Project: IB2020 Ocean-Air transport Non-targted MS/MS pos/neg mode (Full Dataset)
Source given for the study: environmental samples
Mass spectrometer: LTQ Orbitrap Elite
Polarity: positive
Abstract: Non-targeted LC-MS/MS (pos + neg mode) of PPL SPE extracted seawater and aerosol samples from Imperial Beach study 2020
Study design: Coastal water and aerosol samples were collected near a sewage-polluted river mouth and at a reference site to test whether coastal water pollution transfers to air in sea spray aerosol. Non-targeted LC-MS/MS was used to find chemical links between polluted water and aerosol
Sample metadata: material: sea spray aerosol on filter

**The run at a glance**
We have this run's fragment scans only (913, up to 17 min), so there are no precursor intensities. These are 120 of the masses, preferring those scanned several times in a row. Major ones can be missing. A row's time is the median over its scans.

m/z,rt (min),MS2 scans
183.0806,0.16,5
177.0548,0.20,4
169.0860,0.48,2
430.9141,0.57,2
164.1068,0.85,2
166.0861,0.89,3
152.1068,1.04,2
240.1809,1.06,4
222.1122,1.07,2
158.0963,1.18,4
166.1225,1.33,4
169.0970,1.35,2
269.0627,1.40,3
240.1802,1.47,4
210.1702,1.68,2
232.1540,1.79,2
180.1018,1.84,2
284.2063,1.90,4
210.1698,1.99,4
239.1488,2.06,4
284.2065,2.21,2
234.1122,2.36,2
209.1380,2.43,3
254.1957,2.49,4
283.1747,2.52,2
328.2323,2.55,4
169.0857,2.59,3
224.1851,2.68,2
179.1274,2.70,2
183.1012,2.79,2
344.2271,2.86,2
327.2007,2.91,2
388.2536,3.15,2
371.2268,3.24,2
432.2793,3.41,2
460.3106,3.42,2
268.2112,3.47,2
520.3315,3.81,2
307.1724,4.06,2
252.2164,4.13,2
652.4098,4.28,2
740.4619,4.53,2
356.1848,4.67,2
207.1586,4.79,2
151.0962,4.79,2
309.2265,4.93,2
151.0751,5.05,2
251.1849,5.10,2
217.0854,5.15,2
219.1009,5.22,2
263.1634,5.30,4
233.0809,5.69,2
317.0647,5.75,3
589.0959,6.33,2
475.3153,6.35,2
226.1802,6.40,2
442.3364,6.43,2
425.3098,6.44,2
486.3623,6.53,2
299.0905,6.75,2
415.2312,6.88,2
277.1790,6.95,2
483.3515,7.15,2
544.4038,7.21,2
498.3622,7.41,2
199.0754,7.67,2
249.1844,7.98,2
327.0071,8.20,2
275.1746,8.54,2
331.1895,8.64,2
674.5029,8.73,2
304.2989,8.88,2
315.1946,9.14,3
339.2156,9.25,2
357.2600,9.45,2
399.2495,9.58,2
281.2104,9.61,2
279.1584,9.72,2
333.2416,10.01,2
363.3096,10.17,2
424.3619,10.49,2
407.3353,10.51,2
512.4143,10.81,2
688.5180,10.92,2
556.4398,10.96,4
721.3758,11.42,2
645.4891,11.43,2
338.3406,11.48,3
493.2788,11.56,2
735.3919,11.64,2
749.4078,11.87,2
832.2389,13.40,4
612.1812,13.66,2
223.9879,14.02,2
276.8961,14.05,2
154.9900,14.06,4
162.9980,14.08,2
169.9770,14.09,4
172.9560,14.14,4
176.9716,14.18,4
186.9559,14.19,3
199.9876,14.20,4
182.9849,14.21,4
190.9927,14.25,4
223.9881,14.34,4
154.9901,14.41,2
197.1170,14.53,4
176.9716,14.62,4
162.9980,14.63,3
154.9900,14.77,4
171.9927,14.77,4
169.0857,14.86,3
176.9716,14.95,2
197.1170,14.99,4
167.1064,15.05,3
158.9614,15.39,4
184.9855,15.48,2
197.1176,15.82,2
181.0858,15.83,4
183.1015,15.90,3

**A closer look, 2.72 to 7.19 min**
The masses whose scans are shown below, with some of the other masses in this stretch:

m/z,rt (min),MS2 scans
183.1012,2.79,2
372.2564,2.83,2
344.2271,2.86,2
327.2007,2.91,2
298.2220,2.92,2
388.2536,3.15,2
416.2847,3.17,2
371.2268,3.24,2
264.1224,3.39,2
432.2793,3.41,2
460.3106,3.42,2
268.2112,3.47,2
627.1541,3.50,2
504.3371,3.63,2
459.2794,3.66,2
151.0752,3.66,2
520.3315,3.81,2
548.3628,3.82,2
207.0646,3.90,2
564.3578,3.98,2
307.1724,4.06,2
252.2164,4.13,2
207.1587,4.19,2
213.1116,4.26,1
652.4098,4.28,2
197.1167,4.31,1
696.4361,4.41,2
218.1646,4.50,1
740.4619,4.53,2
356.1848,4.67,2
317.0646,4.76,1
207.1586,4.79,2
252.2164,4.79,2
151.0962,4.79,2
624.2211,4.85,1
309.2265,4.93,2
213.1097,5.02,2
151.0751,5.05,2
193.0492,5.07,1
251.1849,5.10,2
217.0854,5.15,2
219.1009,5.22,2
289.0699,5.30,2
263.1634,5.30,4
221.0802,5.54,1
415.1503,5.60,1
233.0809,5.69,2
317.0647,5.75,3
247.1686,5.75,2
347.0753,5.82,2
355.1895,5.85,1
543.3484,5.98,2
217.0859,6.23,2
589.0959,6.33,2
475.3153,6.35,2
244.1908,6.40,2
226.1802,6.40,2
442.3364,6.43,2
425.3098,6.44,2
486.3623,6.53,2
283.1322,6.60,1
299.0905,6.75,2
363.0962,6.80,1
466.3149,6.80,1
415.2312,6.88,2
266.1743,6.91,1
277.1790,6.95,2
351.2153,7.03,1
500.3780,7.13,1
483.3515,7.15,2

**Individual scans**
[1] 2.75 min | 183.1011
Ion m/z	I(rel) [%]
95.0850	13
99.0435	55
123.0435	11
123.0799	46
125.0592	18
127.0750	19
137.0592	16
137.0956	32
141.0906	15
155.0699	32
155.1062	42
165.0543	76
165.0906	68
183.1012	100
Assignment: Composition C10H15O3+; not identified further. Estimated probability 1.00.
Peaks: 183.1012 precursor; 165.0906 C10H13O2+; 155.1062 C9H15O2+; 155.0699 C8H11O3+; 141.0906 C8H13O2+; 137.0956 C9H13O+; 137.0592 C8H9O2+; 127.0750 C7H11O2+; 125.0592 C7H9O2+; 123.0799 C8H11O+; 123.0435 C7H7O2+; 99.0435 C5H7O2+; 95.0850 C7H11+

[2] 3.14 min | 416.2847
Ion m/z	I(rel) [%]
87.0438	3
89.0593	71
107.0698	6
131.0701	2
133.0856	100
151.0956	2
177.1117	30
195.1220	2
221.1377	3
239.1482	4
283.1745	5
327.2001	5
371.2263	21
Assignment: C18H42NO9+; most likely C18H38O9 as [M+NH4]+. No structure assigned. Estimated probability 0.84. Class: Organooxygen compounds.
Possible structures for C18H38O9 [M+NH4]+ (probability): 41% 3,6,9,12,15,18,21,24-octaoxahexacosan-1-ol, CCOCCOCCOCCOCCOCCOCCOCCOCCO; 59% none of these
Peaks: 371.2263 C16H35O9+; 327.2001 C14H31O8+; 283.1745 C12H27O7+; 177.1117 C8H17O4+; 133.0856 C6H13O3+; 107.0698 C4H11O3+; 89.0593 C4H9O2+

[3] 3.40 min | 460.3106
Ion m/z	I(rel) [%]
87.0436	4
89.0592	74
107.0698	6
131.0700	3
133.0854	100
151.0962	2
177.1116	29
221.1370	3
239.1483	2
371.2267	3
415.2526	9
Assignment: [M+NH4]+ of C20H42O10; best candidate, uncertain: PEG-10EO, CCOCCOCCOCCOCCOCCOCCOCCOCCOCCO. Estimated probability 0.54.
Possible structures for C20H42O10 [M+NH4]+ (probability): 54% PEG-10EO, CCOCCOCCOCCOCCOCCOCCOCCOCCOCCO; 46% none of these
Peaks: 415.2526 C18H39O10+; 177.1116 C8H17O4+; 133.0854 C6H13O3+; 107.0698 C4H11O3+; 89.0592 C4H9O2+

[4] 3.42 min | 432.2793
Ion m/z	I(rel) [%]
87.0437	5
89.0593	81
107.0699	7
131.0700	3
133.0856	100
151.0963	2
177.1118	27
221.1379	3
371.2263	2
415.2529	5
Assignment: Likely Nonaethylene glycol, OCCOCCOCCOCCOCCOCCOCCOCCOCCO (C18H38O10, [M+NH4]+). Estimated probability 0.88. Class: Organooxygen compounds.
Possible structures for C18H38O10 [M+NH4]+ (probability): 88% Nonaethylene glycol, OCCOCCOCCOCCOCCOCCOCCOCCOCCO; 12% none of these
Peaks: 415.2529 C18H39O10+; 177.1118 C8H17O4+ from *CCOCCOCCOCCO; 133.0856 C6H13O3+ from *CCOCCOCCO; 107.0699 C4H11O3+ from *OCCOCCO; 89.0593 C4H9O2+ from *CCOCCO; 87.0437 C4H7O2+

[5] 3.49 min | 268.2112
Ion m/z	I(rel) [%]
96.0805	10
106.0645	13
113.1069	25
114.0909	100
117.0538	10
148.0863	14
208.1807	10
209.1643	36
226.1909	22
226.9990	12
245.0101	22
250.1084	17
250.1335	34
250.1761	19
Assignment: Fragments with one fitting formula: 113.1069 C6H13N2+.

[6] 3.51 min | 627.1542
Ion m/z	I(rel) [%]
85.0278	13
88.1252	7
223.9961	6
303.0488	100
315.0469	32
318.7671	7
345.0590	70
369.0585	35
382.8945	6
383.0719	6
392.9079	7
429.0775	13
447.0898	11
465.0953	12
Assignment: Losses from the precursor: C6H12O6 to 447.0898, C12H20O10 to 303.0488. Fragments with one fitting formula: 85.0278 C4H5O2+. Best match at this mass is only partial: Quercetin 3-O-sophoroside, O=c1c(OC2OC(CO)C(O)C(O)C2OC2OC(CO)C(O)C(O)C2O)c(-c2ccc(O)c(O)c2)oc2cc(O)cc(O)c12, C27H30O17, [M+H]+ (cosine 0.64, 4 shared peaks).

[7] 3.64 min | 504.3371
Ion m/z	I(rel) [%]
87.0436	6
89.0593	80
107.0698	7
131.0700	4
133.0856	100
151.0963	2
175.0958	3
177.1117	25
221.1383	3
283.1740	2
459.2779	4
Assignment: [M+NH4]+ of C22H46O11; best candidate, uncertain: CCOCCOCCOCCOCCOCCOCCOCCOCCOCCOCCO. Estimated probability 0.64.
Possible structures for C22H46O11 [M+NH4]+ (probability): 64% CCOCCOCCOCCOCCOCCOCCOCCOCCOCCOCCO; 3% OCCOCCOCCOCCOCCCCOCCOCCOCCOCCOCCO; 33% none of these
Peaks: 177.1117 C8H17O4+; 133.0856 C6H13O3+; 107.0698 C4H11O3+; 89.0593 C4H9O2+; 87.0436 C4H7O2+

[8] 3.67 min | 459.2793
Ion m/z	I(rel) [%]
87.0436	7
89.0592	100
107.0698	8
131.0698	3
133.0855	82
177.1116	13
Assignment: Likely decaethylene glycol, OCCOCCOCCOCCOCCOCCOCCOCCOCCOCCO (C20H42O11, [M+H]+). Estimated probability 0.72.
Possible structures for C20H42O11 [M+H]+ (probability): 72% decaethylene glycol, OCCOCCOCCOCCOCCOCCOCCOCCOCCOCCO; 28% none of these
Peaks: 177.1116 C8H17O4+ from *CCOCCOCCOCCO; 133.0855 C6H13O3+ from *CCOCCOCCO; 107.0698 C4H11O3+ from *OCCOCCO; 89.0592 C4H9O2+ from *CCOCCO; 87.0436 C4H7O2+

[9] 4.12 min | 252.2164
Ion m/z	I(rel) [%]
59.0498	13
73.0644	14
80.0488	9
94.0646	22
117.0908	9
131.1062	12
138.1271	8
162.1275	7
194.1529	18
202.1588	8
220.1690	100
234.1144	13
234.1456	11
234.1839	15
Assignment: Best ion formula, uncertain: C12H30NO4+. This scan alone may not settle the call.

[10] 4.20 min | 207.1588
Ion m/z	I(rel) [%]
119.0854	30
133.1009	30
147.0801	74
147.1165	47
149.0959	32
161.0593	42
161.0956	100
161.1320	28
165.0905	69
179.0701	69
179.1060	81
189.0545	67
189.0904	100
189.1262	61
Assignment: Composition C10H23O4+; not identified further. This scan alone may not settle the call.

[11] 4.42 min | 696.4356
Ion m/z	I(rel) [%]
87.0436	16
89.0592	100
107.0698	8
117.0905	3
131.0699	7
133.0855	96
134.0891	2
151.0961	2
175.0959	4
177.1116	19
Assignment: Likely HO-PEG15-OH, OCCOCCOCCOCCOCCOCCOCCOCCOCCOCCOCCOCCOCCOCCOCCO (C30H62O16, [M+NH4]+). Estimated probability 0.89. Class: Organooxygen compounds.
Possible structures for C30H62O16 [M+NH4]+ (probability): 89% HO-PEG15-OH, OCCOCCOCCOCCOCCOCCOCCOCCOCCOCCOCCOCCOCCOCCOCCO; 11% none of these
Peaks: 177.1116 C8H17O4+ from *CCOCCOCCOCCO; 133.0855 C6H13O3+ from *CCOCCOCCO; 131.0699 C6H11O3+; 107.0698 C4H11O3+ from *OCCOCCO; 89.0592 C4H9O2+ from *CCOCCO; 87.0436 C4H7O2+

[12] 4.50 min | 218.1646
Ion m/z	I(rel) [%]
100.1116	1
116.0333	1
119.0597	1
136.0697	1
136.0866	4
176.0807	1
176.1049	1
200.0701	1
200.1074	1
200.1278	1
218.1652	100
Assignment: Best ion formula, uncertain: C13H20N3+. Estimated probability 0.51.
Peaks: 218.1652 precursor; 136.0866 C7H10N3+; 119.0597 C7H7N2+; 100.1116 C6H14N+

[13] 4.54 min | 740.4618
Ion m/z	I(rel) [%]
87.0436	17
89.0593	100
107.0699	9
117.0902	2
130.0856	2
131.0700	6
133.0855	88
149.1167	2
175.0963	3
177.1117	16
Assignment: Likely HO-PEG16-OH, OCCOCCOCCOCCOCCOCCOCCOCCOCCOCCOCCOCCOCCOCCOCCOCCO (C32H66O17, [M+NH4]+). Estimated probability 0.84.
Possible structures for C32H66O17 [M+NH4]+ (probability): 84% HO-PEG16-OH, OCCOCCOCCOCCOCCOCCOCCOCCOCCOCCOCCOCCOCCOCCOCCOCCO; 16% none of these
Peaks: 177.1117 C8H17O4+ from *CCOCCOCCOCCO; 133.0855 C6H13O3+ from *CCOCCOCCO; 131.0700 C6H11O3+; 107.0699 C4H11O3+ from *OCCOCCO; 89.0593 C4H9O2+ from *CCOCCO; 87.0436 C4H7O2+

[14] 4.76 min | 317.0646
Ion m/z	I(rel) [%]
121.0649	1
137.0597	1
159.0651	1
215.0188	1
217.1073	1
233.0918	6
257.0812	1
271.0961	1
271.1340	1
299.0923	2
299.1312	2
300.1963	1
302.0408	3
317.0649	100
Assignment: Best ion formula, uncertain: C16H13O7+.

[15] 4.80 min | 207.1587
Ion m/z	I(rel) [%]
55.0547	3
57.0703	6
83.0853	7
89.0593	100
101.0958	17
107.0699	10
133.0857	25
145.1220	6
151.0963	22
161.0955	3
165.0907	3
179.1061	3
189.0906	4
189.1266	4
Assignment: [M+H]+ of C10H22O4; best candidate, uncertain: Triethylene glycol monobutyl ether, CCCCOCCOCCOCCO. Estimated probability 0.64.
Possible structures for C10H22O4 [M+H]+ (probability): 64% Triethylene glycol monobutyl ether, CCCCOCCOCCOCCO; 36% none of these
Peaks: 151.0963 C6H15O4+; 145.1220 C8H17O2+; 133.0857 C6H13O3+; 107.0699 C4H11O3+; 101.0958 C6H13O+; 89.0593 C4H9O2+; 83.0853 C6H11+; 57.0703 C4H9+

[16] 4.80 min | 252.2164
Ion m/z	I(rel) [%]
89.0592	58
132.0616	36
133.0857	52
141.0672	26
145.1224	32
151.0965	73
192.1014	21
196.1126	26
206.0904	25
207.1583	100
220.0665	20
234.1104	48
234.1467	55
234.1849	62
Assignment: C12H30NO4+; most likely C12H26O4 as [M+NH4]+. No structure assigned.

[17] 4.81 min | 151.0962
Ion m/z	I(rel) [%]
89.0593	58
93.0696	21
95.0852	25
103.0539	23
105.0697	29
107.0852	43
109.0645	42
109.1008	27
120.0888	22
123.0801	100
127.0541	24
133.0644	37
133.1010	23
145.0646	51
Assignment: Composition C6H15O4+; not identified further. Possibly formed in the source.

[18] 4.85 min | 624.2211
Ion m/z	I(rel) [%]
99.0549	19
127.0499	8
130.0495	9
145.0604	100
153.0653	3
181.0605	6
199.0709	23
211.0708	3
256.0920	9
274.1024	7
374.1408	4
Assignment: Fragments with one fitting formula: 145.0604 C5H9N2O3+, 130.0495 C5H8NO3+, 127.0499 C5H7N2O2+, 99.0549 C4H7N2O+.

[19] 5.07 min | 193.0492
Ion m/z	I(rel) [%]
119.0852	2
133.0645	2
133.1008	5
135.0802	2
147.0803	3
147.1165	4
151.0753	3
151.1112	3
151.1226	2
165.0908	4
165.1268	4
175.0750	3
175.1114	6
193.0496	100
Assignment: Best ion formula, uncertain: C10H9O4+. Possibly formed in the source.

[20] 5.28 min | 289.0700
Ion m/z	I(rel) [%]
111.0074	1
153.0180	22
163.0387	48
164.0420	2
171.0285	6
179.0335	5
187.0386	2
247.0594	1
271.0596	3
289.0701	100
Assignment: Likely Eriodictyol, O=C1CC(c2ccc(O)c(O)c2)Oc2cc(O)cc(O)c21 or a close isomer (C15H12O6, [M+H]+). Estimated probability 0.89.
Possible structures for C15H12O6 [M+H]+ (probability): 47% Eriodictyol, O=C1CC(c2ccc(O)c(O)c2)Oc2cc(O)cc(O)c21; 22% 2',3,4,4',6'-pentahydroxychalcone, O=C(C=Cc1ccc(O)c(O)c1)c1c(O)cc(O)cc1O; 31% none of these
Peaks: 289.0701 precursor; 271.0596 C15H11O5+; 187.0386 C11H7O3+; 179.0335 C9H7O4+; 171.0285 C7H7O5+; 163.0387 C9H7O3+; 153.0180 C7H5O4+

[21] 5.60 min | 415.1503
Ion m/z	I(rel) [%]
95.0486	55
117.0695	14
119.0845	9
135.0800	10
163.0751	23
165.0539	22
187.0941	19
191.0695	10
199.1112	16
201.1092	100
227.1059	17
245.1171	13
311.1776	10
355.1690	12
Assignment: Fragments with one fitting formula: 135.0800 C9H11O+, 117.0695 C9H9+, 95.0486 C6H7O+.

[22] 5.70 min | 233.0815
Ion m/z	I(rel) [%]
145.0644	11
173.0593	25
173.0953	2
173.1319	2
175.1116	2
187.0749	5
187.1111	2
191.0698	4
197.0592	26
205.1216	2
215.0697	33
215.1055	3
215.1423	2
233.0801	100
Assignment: Losses from the precursor: H2O to 215.0697, 2 H2O to 197.0592, CH2O2 to 187.0749, C2H4O2 to 173.0593.

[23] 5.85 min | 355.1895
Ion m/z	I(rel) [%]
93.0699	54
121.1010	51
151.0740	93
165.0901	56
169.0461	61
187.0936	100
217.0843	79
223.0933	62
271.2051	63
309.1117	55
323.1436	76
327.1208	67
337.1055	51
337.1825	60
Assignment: Best ion formula, uncertain: C22H27O4+. Estimated probability 0.84.
Possible structures (probability): 21% CC12C=CC(=O)C=C1CCC1C2C(=O)CC2(C)C(=CCC(=O)O)CCC12 as [M+H]+; 5% meprednisone, CC1CC2C3CCC4=CC(=O)C=CC4(C)C3C(=O)CC2(C)C1(O)C(=O)CO as [M+H-H2O]+; 4% C=C1CC2C(CCC3(C)C(C(C)=O)CCC23)C2(C)C(=O)C(=O)C(=O)C=C12 as [M+H]+; 70% none of these
Peaks: 271.2051 C19H27O+; 217.0843 C13H13O3+; 165.0901 C10H13O2+; 151.0740 C9H11O2+; 121.1010 C9H13+; 93.0699 C7H9+

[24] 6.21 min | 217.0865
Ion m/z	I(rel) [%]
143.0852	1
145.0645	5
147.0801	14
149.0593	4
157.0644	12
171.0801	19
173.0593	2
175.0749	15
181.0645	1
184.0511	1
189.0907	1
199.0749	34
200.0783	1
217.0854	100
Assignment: Losses from the precursor: H2O to 199.0749, C2H2O to 175.0749, CH2O2 to 171.0801, C2H4O2 to 157.0644.

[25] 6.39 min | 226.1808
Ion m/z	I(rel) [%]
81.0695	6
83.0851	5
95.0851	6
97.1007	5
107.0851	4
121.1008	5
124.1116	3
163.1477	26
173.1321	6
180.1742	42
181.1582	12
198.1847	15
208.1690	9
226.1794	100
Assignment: Losses from the precursor: CO to 198.1847. Fragments with one fitting formula: 163.1477 C12H19+, 124.1116 C8H14N+, 121.1008 C9H13+, 107.0851 C8H11+, 97.1007 C7H13+, 95.0851 C7H11+, 83.0851 C6H11+, 81.0695 C6H9+.

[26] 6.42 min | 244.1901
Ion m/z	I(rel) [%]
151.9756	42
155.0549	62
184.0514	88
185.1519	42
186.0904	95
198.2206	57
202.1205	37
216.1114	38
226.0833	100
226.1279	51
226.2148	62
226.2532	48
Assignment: Composition C13H26NO3+; not identified further. This scan alone may not settle the call.

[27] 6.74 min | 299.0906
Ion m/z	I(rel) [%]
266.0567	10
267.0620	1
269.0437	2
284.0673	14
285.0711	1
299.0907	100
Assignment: Likely 5-hydroxy-6,7-dimethoxyflavone, COc1cc2oc(-c3ccccc3)cc(=O)c2c(O)c1OC or a close isomer (C17H14O5, [M+H]+). Estimated probability 0.72.
Possible structures for C17H14O5 [M+H]+ (probability): 27% 5-hydroxy-6,7-dimethoxyflavone, COc1cc2oc(-c3ccccc3)cc(=O)c2c(O)c1OC; 73% none of these
Peaks: 299.0907 precursor; 284.0673 C16H12O5+•; 269.0437 C15H9O5+; 266.0567 C16H10O4+•

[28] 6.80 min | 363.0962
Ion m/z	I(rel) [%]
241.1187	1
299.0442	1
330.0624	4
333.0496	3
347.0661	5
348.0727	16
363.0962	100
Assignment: [M+H]+ of C18H16F2N2O2S; best candidate, uncertain: Difpas-pyrazole, COc1ccc(-n2nc(C(F)F)cc2-c2ccc(S(C)=O)cc2)cc1. Estimated probability 0.51.
Peaks: 363.0962 precursor; 348.0727 C17H14F2N2O2S+•; 347.0661 C17H13F2N2O2S+; 333.0496 C16H11F2N2O2S+; 330.0624 C17H12F2N2OS+•; 299.0442 C16H9F2N2S+

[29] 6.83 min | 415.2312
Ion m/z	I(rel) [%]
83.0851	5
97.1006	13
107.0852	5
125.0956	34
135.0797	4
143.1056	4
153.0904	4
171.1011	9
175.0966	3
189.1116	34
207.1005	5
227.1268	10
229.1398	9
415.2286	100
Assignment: Tentative formulas, best first: C21H35O8+, score 0.72. The first would be C21H34O8 as [M+H]+. If C21H35O8+: fragments: 227.1268 C12H19O4+, 207.1005 C12H15O3+, 189.1116 C9H17O4+, 175.0966 C8H15O4+, 171.1011 C9H15O3+, 153.0904 C9H13O2+, 143.1056 C8H15O2+, 135.0797 C9H11O+, 125.0956 C8H13O+, 107.0852 C8H11+, 97.1006 C7H13+, 83.0851 C6H11+.

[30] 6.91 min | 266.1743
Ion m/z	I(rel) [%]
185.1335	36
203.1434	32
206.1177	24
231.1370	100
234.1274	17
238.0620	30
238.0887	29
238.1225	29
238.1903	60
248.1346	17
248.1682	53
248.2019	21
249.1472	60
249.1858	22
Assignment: Composition C15H24NO3+; not identified further.

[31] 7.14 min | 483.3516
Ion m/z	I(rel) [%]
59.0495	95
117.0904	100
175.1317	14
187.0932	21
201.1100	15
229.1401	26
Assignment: [M+H]+ of C24H50O9; best candidate, uncertain: PPG (8), CC(O)COC(C)COC(C)COC(C)COC(C)COC(C)COC(C)COC(C)CO. Estimated probability 0.59.
Possible structures for C24H50O9 [M+H]+ (probability): 59% PPG (8), CC(O)COC(C)COC(C)COC(C)COC(C)COC(C)COC(C)COC(C)CO; 3% CC(O)COC(C)COC(C)COC(C)COCC(C)OCC(C)OCC(C)OCC(C)O; 38% none of these
Peaks: 175.1317 C9H19O3+; 117.0904 C6H13O2+; 59.0495 C3H7O+

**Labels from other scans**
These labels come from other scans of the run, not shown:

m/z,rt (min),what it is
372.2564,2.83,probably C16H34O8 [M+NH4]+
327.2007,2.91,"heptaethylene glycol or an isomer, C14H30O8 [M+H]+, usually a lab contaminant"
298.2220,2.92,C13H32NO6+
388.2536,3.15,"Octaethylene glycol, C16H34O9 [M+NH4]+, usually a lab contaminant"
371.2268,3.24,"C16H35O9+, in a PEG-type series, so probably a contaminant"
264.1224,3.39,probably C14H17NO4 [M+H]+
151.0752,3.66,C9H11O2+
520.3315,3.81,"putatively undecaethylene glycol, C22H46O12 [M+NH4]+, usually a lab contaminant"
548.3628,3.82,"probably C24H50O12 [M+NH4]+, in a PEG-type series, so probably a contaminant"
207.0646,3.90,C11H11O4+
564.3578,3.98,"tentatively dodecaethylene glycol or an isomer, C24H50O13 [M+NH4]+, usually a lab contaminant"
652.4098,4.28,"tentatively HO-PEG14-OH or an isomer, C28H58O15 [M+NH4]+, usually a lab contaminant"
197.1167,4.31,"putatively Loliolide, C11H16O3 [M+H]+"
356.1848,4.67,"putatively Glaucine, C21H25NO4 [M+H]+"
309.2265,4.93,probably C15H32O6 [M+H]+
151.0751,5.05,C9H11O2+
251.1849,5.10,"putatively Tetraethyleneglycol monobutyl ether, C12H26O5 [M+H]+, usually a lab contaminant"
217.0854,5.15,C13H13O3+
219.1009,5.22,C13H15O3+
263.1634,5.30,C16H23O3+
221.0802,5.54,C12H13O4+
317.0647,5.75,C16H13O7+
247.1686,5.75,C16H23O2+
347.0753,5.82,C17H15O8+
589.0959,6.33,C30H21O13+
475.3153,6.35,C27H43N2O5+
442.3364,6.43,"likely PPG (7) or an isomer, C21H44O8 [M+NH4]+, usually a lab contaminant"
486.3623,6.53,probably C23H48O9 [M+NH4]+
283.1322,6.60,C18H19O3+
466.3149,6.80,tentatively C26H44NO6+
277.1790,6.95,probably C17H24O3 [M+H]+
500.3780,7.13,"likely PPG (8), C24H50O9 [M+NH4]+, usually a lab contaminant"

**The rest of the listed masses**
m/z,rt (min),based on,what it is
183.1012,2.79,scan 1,C10H15O3+
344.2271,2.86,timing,"probably [M+NH4]+ of the molecule that gives 327.2007 (heptaethylene glycol or an isomer), usually a lab contaminant"
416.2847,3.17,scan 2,"probably C18H38O9 [M+NH4]+, in a PEG-type series, so probably a contaminant"
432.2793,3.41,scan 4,"likely Nonaethylene glycol, C18H38O10 [M+NH4]+, usually a lab contaminant"
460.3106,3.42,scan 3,"tentatively PEG-10EO, C20H42O10 [M+NH4]+, usually a lab contaminant"
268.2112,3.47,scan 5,unknown
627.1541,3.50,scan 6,unknown
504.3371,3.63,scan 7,"tentatively CCOCCOCCOCCOCCOCCOCCOCCOCCOCCOCCO, C22H46O11 [M+NH4]+, usually a lab contaminant"
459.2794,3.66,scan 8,"likely decaethylene glycol, C20H42O11 [M+H]+, usually a lab contaminant"
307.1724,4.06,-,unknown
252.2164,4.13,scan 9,tentatively C12H30NO4+
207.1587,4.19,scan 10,probably C10H23O4+
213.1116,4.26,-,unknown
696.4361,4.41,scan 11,"likely HO-PEG15-OH, C30H62O16 [M+NH4]+, usually a lab contaminant"
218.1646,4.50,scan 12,tentatively C13H20N3+
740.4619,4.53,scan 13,"likely HO-PEG16-OH, C32H66O17 [M+NH4]+, usually a lab contaminant"
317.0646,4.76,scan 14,tentatively C16H13O7+
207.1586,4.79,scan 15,"tentatively Triethylene glycol monobutyl ether, C10H22O4 [M+H]+, usually a lab contaminant"
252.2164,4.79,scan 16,probably C12H26O4 [M+NH4]+
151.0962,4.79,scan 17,probably C6H15O4+
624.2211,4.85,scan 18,unknown
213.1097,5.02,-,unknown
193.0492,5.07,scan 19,tentatively C10H9O4+
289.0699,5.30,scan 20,"likely Eriodictyol or an isomer, C15H12O6 [M+H]+"
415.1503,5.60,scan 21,unknown
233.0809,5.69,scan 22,unknown
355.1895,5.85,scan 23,tentatively C22H27O4+
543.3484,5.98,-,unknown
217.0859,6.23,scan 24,unknown
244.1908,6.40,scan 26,probably C13H26NO3+
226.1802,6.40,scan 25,unknown
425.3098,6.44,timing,"probably [M+H]+ of the molecule that gives 442.3364 (likely PPG (7) or an isomer), usually a lab contaminant"
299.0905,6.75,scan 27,"likely 5-hydroxy-6,7-dimethoxyflavone or an isomer, C17H14O5 [M+H]+"
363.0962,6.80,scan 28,"tentatively Difpas-pyrazole, C18H16F2N2O2S [M+H]+"
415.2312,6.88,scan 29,unknown
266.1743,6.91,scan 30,probably C15H24NO3+
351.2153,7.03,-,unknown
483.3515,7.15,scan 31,"tentatively PPG (8), C24H50O9 [M+H]+, usually a lab contaminant"

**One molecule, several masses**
- At 2.91 min, 2 masses probably come from one molecule, heptaethylene glycol or an isomer (C14H30O8), usually a lab contaminant: 327.2007 [M+H]+ and 344.2271 [M+NH4]+.
- At 6.43 min, 2 masses probably come from one molecule, likely PPG (7) or an isomer (C21H44O8), usually a lab contaminant: 442.3364 [M+NH4]+ and 425.3098 [M+H]+.